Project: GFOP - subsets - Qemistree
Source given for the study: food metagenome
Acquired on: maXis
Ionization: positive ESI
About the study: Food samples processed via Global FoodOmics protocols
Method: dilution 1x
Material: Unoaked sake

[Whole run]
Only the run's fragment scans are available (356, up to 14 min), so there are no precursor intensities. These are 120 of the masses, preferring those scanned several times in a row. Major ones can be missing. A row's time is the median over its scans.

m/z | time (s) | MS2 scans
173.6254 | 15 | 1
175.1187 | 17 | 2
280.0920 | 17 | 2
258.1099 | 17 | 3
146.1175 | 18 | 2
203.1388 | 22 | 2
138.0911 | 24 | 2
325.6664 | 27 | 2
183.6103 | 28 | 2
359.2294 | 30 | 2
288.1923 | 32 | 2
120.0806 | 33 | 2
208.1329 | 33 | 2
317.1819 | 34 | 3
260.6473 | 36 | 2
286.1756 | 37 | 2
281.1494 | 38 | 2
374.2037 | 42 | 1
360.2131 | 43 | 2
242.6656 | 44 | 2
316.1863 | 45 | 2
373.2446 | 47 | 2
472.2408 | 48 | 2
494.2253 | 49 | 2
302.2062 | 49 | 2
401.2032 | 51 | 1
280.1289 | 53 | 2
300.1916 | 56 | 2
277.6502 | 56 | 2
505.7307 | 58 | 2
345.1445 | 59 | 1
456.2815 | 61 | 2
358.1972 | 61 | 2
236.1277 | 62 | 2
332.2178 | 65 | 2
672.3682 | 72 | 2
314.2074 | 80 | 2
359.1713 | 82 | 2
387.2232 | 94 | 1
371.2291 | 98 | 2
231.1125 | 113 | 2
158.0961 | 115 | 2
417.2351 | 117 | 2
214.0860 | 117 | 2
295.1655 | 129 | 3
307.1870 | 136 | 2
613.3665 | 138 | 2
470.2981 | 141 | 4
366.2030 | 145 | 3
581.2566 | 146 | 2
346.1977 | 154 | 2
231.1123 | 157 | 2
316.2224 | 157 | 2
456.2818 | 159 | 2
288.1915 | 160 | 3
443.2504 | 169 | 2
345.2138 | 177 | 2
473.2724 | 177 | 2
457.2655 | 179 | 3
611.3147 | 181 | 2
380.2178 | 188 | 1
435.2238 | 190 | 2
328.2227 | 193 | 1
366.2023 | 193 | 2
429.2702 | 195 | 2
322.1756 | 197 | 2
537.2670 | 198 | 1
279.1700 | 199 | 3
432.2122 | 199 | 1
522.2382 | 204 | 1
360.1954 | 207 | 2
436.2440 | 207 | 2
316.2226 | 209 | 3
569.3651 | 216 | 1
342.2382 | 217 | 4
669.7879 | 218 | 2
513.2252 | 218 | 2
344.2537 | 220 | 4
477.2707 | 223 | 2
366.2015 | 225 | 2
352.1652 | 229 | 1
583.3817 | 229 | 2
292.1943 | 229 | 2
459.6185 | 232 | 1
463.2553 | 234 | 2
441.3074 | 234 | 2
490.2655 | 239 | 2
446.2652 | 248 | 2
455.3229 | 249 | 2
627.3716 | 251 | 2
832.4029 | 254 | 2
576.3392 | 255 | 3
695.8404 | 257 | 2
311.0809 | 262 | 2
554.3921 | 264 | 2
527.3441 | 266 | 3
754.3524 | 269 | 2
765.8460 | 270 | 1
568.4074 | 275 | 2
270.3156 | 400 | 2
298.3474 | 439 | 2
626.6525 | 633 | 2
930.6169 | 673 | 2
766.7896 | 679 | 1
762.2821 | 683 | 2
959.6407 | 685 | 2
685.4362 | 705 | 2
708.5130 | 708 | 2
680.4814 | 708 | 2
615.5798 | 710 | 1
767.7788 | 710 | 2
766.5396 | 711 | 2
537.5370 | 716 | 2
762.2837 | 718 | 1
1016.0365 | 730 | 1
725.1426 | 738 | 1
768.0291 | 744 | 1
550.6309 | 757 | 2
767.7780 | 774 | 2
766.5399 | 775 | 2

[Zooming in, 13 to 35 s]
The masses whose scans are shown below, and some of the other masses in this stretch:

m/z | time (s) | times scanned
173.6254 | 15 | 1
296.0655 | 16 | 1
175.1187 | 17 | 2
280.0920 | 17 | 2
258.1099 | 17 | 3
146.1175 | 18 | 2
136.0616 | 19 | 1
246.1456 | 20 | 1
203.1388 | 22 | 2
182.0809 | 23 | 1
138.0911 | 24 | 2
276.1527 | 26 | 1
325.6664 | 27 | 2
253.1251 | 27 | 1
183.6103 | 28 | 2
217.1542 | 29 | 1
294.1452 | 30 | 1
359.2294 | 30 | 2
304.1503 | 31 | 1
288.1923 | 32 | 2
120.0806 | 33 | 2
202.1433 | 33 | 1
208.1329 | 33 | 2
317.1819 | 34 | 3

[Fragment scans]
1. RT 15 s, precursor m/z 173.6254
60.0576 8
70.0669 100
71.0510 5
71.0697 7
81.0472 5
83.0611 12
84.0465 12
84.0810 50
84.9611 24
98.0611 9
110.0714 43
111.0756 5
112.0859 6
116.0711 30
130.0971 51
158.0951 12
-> Unassigned.

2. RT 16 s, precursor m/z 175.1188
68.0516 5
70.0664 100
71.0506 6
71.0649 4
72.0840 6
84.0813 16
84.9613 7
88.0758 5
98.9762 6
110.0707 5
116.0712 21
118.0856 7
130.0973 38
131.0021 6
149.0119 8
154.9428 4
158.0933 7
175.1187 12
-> Precursor loses CH3NO to 130.0973. [M+H]+ of C6H14N4O2, probably Arginine, NC(N)=NCCCC(N)C(=O)O.

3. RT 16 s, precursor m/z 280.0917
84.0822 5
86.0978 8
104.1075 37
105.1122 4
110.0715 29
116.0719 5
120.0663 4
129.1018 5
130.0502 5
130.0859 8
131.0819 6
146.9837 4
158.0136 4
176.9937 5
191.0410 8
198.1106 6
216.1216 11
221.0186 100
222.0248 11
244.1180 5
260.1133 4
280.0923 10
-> Precursor loses C3H9N to 221.0186. Fragment formulas: 221.0186 C5H11NaO6P+, 130.0859 C6H12NO2+, 104.1075 C5H14NO+. Tentatively Glycero-3-phosphocholine, C[N+](C)(C)CCOP(=O)([O-])OCC(O)CO (C8H20NO6P, [M+Na]+). Class: Glycerophospholipids.
Chance of each structure for C8H20NO6P [M+Na]+:
Glycero-3-phosphocholine, C[N+](C)(C)CCOP(=O)([O-])OCC(O)CO 0.58
beta-glycerylphosphocholine, C[N+](C)(C)CCOP(=O)([O-])OC(CO)CO 0.12
other 0.30

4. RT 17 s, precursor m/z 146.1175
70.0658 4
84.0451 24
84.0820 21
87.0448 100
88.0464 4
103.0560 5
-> Precursor loses C3H9N to 87.0448. Ion formula C7H16NO2+; adduct and structure open. A better scan would help confirm this.

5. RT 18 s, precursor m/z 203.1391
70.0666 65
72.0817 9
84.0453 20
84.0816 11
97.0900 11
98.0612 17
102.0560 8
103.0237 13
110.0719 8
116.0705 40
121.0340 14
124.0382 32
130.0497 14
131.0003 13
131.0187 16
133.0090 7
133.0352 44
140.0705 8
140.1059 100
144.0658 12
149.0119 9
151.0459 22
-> Precursor loses C3H9N to 144.0658. Fragment formulas: 144.0658 C6H10NO3+, 130.0497 C5H8NO3+, 116.0705 C5H10NO2+, 84.0453 C4H6NO+. Ion formula probably C9H19N2O3+.

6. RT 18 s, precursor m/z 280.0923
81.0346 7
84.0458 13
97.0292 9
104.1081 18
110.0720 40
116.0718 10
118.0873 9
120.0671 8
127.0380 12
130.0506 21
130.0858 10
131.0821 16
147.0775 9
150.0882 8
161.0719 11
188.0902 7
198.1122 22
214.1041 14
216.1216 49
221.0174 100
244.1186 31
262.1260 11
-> Ion formula C8H20NNaO6P+; adduct and structure open. A better scan would help confirm this.

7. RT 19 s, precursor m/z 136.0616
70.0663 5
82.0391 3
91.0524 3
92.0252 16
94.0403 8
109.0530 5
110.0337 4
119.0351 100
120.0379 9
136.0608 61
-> Losses: H3N (ammonia) to 119.0351. [M+H]+ of Adenine (C5H5N5); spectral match. Nc1ncnc2[nH]cnc12. Compound class: Imidazopyrimidines.

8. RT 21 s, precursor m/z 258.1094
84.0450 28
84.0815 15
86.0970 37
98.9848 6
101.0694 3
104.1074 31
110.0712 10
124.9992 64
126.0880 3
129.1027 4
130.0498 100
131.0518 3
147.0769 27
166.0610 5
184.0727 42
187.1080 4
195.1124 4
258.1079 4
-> Elutes with scan 3, and the two masses fit one molecule, C8H20NO6P, as [M+Na]+ there and [M+H]+ here. From this scan alone: By mass alone: 147.0769 C5H11N2O3+, 130.0498 C5H8NO3+, 104.1074 C5H14NO+, 86.0970 C5H12N+, 84.0450 C4H6NO+.

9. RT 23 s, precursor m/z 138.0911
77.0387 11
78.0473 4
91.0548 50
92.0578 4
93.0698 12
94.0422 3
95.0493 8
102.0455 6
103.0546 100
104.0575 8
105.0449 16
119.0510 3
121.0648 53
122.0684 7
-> Assigned ions: 121.0648 C8H9O+, 103.0546 C8H7+. [M+H]+ of Tyramine (C8H11NO); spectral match. NCCc1ccc(O)cc1 Regioisomers cannot be ruled out by MS2. (Benzene and substituted derivatives)

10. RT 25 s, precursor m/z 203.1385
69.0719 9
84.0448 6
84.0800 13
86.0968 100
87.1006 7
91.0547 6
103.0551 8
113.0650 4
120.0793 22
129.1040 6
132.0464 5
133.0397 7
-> Ion formula probably C9H19N2O3+. A better scan would help confirm this.

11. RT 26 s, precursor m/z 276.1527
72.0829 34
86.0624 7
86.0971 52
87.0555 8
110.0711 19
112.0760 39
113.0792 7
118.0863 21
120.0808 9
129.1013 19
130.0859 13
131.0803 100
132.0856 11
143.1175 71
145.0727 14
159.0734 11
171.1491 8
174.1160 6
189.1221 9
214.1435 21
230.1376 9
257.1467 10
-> By mass alone: 120.0808 C8H10N+, 118.0863 C5H12NO2+, 110.0711 C5H8N3+, 86.0971 C5H12N+.

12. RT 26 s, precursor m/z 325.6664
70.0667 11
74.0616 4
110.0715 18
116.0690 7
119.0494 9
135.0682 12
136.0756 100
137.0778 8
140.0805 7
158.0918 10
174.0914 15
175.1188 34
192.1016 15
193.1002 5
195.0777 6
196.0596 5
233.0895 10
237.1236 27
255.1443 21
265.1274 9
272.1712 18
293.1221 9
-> By mass alone: 110.0715 C5H8N3+.

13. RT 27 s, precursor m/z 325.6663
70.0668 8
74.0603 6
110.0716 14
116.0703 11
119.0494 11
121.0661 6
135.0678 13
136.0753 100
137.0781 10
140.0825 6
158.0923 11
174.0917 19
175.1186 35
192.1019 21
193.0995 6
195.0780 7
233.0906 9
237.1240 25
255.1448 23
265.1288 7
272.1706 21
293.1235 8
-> By mass alone: 116.0703 C5H10NO2+, 110.0716 C5H8N3+, 74.0603 C3H8NO+.

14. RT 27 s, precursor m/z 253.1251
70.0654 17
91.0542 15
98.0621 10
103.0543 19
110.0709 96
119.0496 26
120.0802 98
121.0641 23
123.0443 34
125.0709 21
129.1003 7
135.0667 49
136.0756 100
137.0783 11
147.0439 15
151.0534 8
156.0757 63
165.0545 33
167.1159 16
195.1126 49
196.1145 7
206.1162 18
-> By mass alone: 135.0667 C6H7N4+, 125.0709 C6H9N2O+, 123.0443 C7H7O2+, 110.0709 C5H8N3+, 103.0543 C8H7+.

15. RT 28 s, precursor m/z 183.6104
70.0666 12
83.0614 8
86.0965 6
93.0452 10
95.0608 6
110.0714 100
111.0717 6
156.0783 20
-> Not annotated.

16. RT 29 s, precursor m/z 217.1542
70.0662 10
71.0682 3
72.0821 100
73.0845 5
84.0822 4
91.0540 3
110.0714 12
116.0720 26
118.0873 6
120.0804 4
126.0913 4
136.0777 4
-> Ion formula probably C10H21N2O3+. This spectrum alone may not be enough to confirm it.

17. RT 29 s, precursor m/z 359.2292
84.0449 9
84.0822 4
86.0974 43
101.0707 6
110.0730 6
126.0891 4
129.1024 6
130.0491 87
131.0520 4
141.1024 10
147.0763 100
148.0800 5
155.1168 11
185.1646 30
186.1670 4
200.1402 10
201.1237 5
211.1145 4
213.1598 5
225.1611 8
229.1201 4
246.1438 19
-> Likely formula C16H30N4O5 ([M+H]+, ion C16H31N4O5+). Class: Polypeptides.
Chance of each structure for C16H30N4O5 [M+H]+:
Val-Leu-Gln, CC(C)CC(NC(=O)C(N)C(C)C)C(=O)NC(CCC(N)=O)C(=O)O 0.21
Val-Ile-Gln, CCC(C)C(NC(=O)C(N)C(C)C)C(=O)NC(CCC(N)=O)C(=O)O 0.12
other 0.67

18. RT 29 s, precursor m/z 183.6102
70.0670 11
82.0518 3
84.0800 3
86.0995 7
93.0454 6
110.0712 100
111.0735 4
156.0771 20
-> No confident match or formula.

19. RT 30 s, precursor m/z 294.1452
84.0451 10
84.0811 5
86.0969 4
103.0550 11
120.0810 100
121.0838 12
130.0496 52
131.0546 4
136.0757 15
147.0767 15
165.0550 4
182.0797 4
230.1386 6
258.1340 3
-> Diagnostic: 120.0810 phenylalanine immonium. [M+H]+ of C14H19N3O4. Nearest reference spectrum Phe-Gln, NC(=O)CCC(NC(=O)C(N)Cc1ccccc1)C(=O)O; the fit is partial, so an isomer is as likely.

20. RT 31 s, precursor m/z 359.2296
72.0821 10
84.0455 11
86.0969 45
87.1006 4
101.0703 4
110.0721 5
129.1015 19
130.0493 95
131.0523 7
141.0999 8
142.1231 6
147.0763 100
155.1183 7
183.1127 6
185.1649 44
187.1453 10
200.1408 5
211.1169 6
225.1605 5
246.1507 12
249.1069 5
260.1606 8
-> Assigned product ions: 185.1649 C10H21N2O+, 147.0763 C5H11N2O3+, 130.0493 C5H8NO3+, 86.0969 C5H12N+. Likely formula C16H30N4O5 ([M+H]+, ion C16H31N4O5+). Class: Polypeptides.
Chance of each structure for C16H30N4O5 [M+H]+:
Val-Leu-Gln, CC(C)CC(NC(=O)C(N)C(C)C)C(=O)NC(CCC(N)=O)C(=O)O 0.21
Val-Ile-Gln, CCC(C)C(NC(=O)C(N)C(C)C)C(=O)NC(CCC(N)=O)C(=O)O 0.12
other 0.67

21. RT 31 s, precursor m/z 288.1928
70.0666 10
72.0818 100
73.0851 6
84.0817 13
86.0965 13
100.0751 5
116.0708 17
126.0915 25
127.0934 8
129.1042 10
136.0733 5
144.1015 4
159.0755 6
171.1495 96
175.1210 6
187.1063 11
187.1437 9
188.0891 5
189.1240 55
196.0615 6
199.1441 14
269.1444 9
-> Likely formula C13H25N3O4 ([M+H]+, ion C13H26N3O4+). A better scan would help confirm this.
Chance of each structure for C13H25N3O4 [M+H]+:
Val-Ala-Val, CC(NC(=O)C(N)C(C)C)C(=O)NC(C(=O)O)C(C)C 0.14
Val-Val-Ala, CC(NC(=O)C(NC(=O)C(N)C(C)C)C(C)C)C(=O)O 0.08
other 0.78

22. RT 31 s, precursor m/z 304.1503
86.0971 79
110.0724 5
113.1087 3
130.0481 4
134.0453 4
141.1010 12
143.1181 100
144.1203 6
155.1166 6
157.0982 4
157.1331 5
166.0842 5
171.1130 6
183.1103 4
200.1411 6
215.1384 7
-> Peaks explained: 215.1384 C10H19N2O3+, 143.1181 C7H15N2O+, 86.0971 C5H12N+. Likely formula C12H21N3O6 ([M+H]+, ion C12H22N3O6+).
Chance of each structure for C12H21N3O6 [M+H]+:
Gly-Ile-Asp, CCC(C)C(NC(=O)CN)C(=O)NC(CC(=O)O)C(=O)O 0.10
Gly-Leu-Asp, CC(C)CC(NC(=O)CN)C(=O)NC(CC(=O)O)C(=O)O 0.06
other 0.84

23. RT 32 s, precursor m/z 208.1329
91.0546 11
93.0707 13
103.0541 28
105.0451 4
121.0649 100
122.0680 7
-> Assigned ions: 121.0649 C8H9O+, 103.0541 C8H7+. Ion formula C12H18NO2+; adduct and structure open.

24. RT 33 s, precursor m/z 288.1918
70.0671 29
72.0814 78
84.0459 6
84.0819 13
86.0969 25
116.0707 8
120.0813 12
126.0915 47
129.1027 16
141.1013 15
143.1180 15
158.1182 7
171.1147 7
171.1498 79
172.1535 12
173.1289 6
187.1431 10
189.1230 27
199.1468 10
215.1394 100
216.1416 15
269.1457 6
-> Peaks explained: 215.1394 C10H19N2O3+, 171.1498 C9H19N2O+, 126.0915 C7H12NO+, 72.0814 C4H10N+. Likely formula C13H25N3O4 ([M+H]+, ion C13H26N3O4+).
Chance of each structure for C13H25N3O4 [M+H]+:
Val-Ala-Val, CC(NC(=O)C(N)C(C)C)C(=O)NC(C(=O)O)C(C)C 0.18
Val-Val-Ala, CC(NC(=O)C(NC(=O)C(N)C(C)C)C(C)C)C(=O)O 0.10
other 0.72

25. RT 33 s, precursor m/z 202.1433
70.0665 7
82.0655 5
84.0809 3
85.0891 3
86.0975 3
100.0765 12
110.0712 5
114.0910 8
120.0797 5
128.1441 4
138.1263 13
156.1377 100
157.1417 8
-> Likely formula C10H19NO3 ([M+H]+, ion C10H20NO3+).
Chance of each structure for C10H19NO3 [M+H]+:
CC(=O)C(C)NC(CC(C)C)C(=O)O (in silico) 0.08
CCC(C)C(NC(C)C(C)=O)C(=O)O (in silico) 0.07
other 0.85

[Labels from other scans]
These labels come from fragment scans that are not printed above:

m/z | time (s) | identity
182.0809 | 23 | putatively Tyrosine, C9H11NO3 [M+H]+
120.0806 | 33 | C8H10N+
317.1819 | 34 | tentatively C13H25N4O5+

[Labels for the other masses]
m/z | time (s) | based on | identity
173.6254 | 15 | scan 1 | not assigned
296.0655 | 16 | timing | probably [M+K]+ of the molecule that gives 280.0920 (tentatively Glycero-3-phosphocholine)
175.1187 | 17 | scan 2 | likely Arginine, C6H14N4O2 [M+H]+
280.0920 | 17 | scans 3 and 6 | tentatively Glycero-3-phosphocholine, C8H20NO6P [M+Na]+
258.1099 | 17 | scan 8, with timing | probably [M+H]+ of the molecule that gives 280.0920 (tentatively Glycero-3-phosphocholine)
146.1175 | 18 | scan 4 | probably C7H16NO2+
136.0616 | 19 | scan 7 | putatively Adenine, C5H5N5 [M+H]+
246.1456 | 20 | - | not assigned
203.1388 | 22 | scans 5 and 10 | tentatively C9H19N2O3+
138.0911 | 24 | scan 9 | putatively Tyramine, C8H11NO [M+H]+
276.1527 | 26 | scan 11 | not assigned
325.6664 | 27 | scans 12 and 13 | not assigned
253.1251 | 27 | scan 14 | not assigned
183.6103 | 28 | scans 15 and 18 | not assigned
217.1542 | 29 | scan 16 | tentatively C10H21N2O3+
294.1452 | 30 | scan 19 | tentatively Phe-Gln or an isomer, C14H19N3O4 [M+H]+
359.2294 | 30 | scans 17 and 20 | probably C16H30N4O5 [M+H]+
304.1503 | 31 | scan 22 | probably C12H21N3O6 [M+H]+
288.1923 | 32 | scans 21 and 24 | probably C13H25N3O4 [M+H]+
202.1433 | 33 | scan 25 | probably C10H19NO3 [M+H]+
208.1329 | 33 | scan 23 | C12H18NO2+

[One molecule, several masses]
- At 17 s, 3 masses probably come from one molecule, tentatively Glycero-3-phosphocholine (C8H20NO6P): 280.0920 [M+Na]+, 258.1099 [M+H]+ and 296.0655 [M+K]+.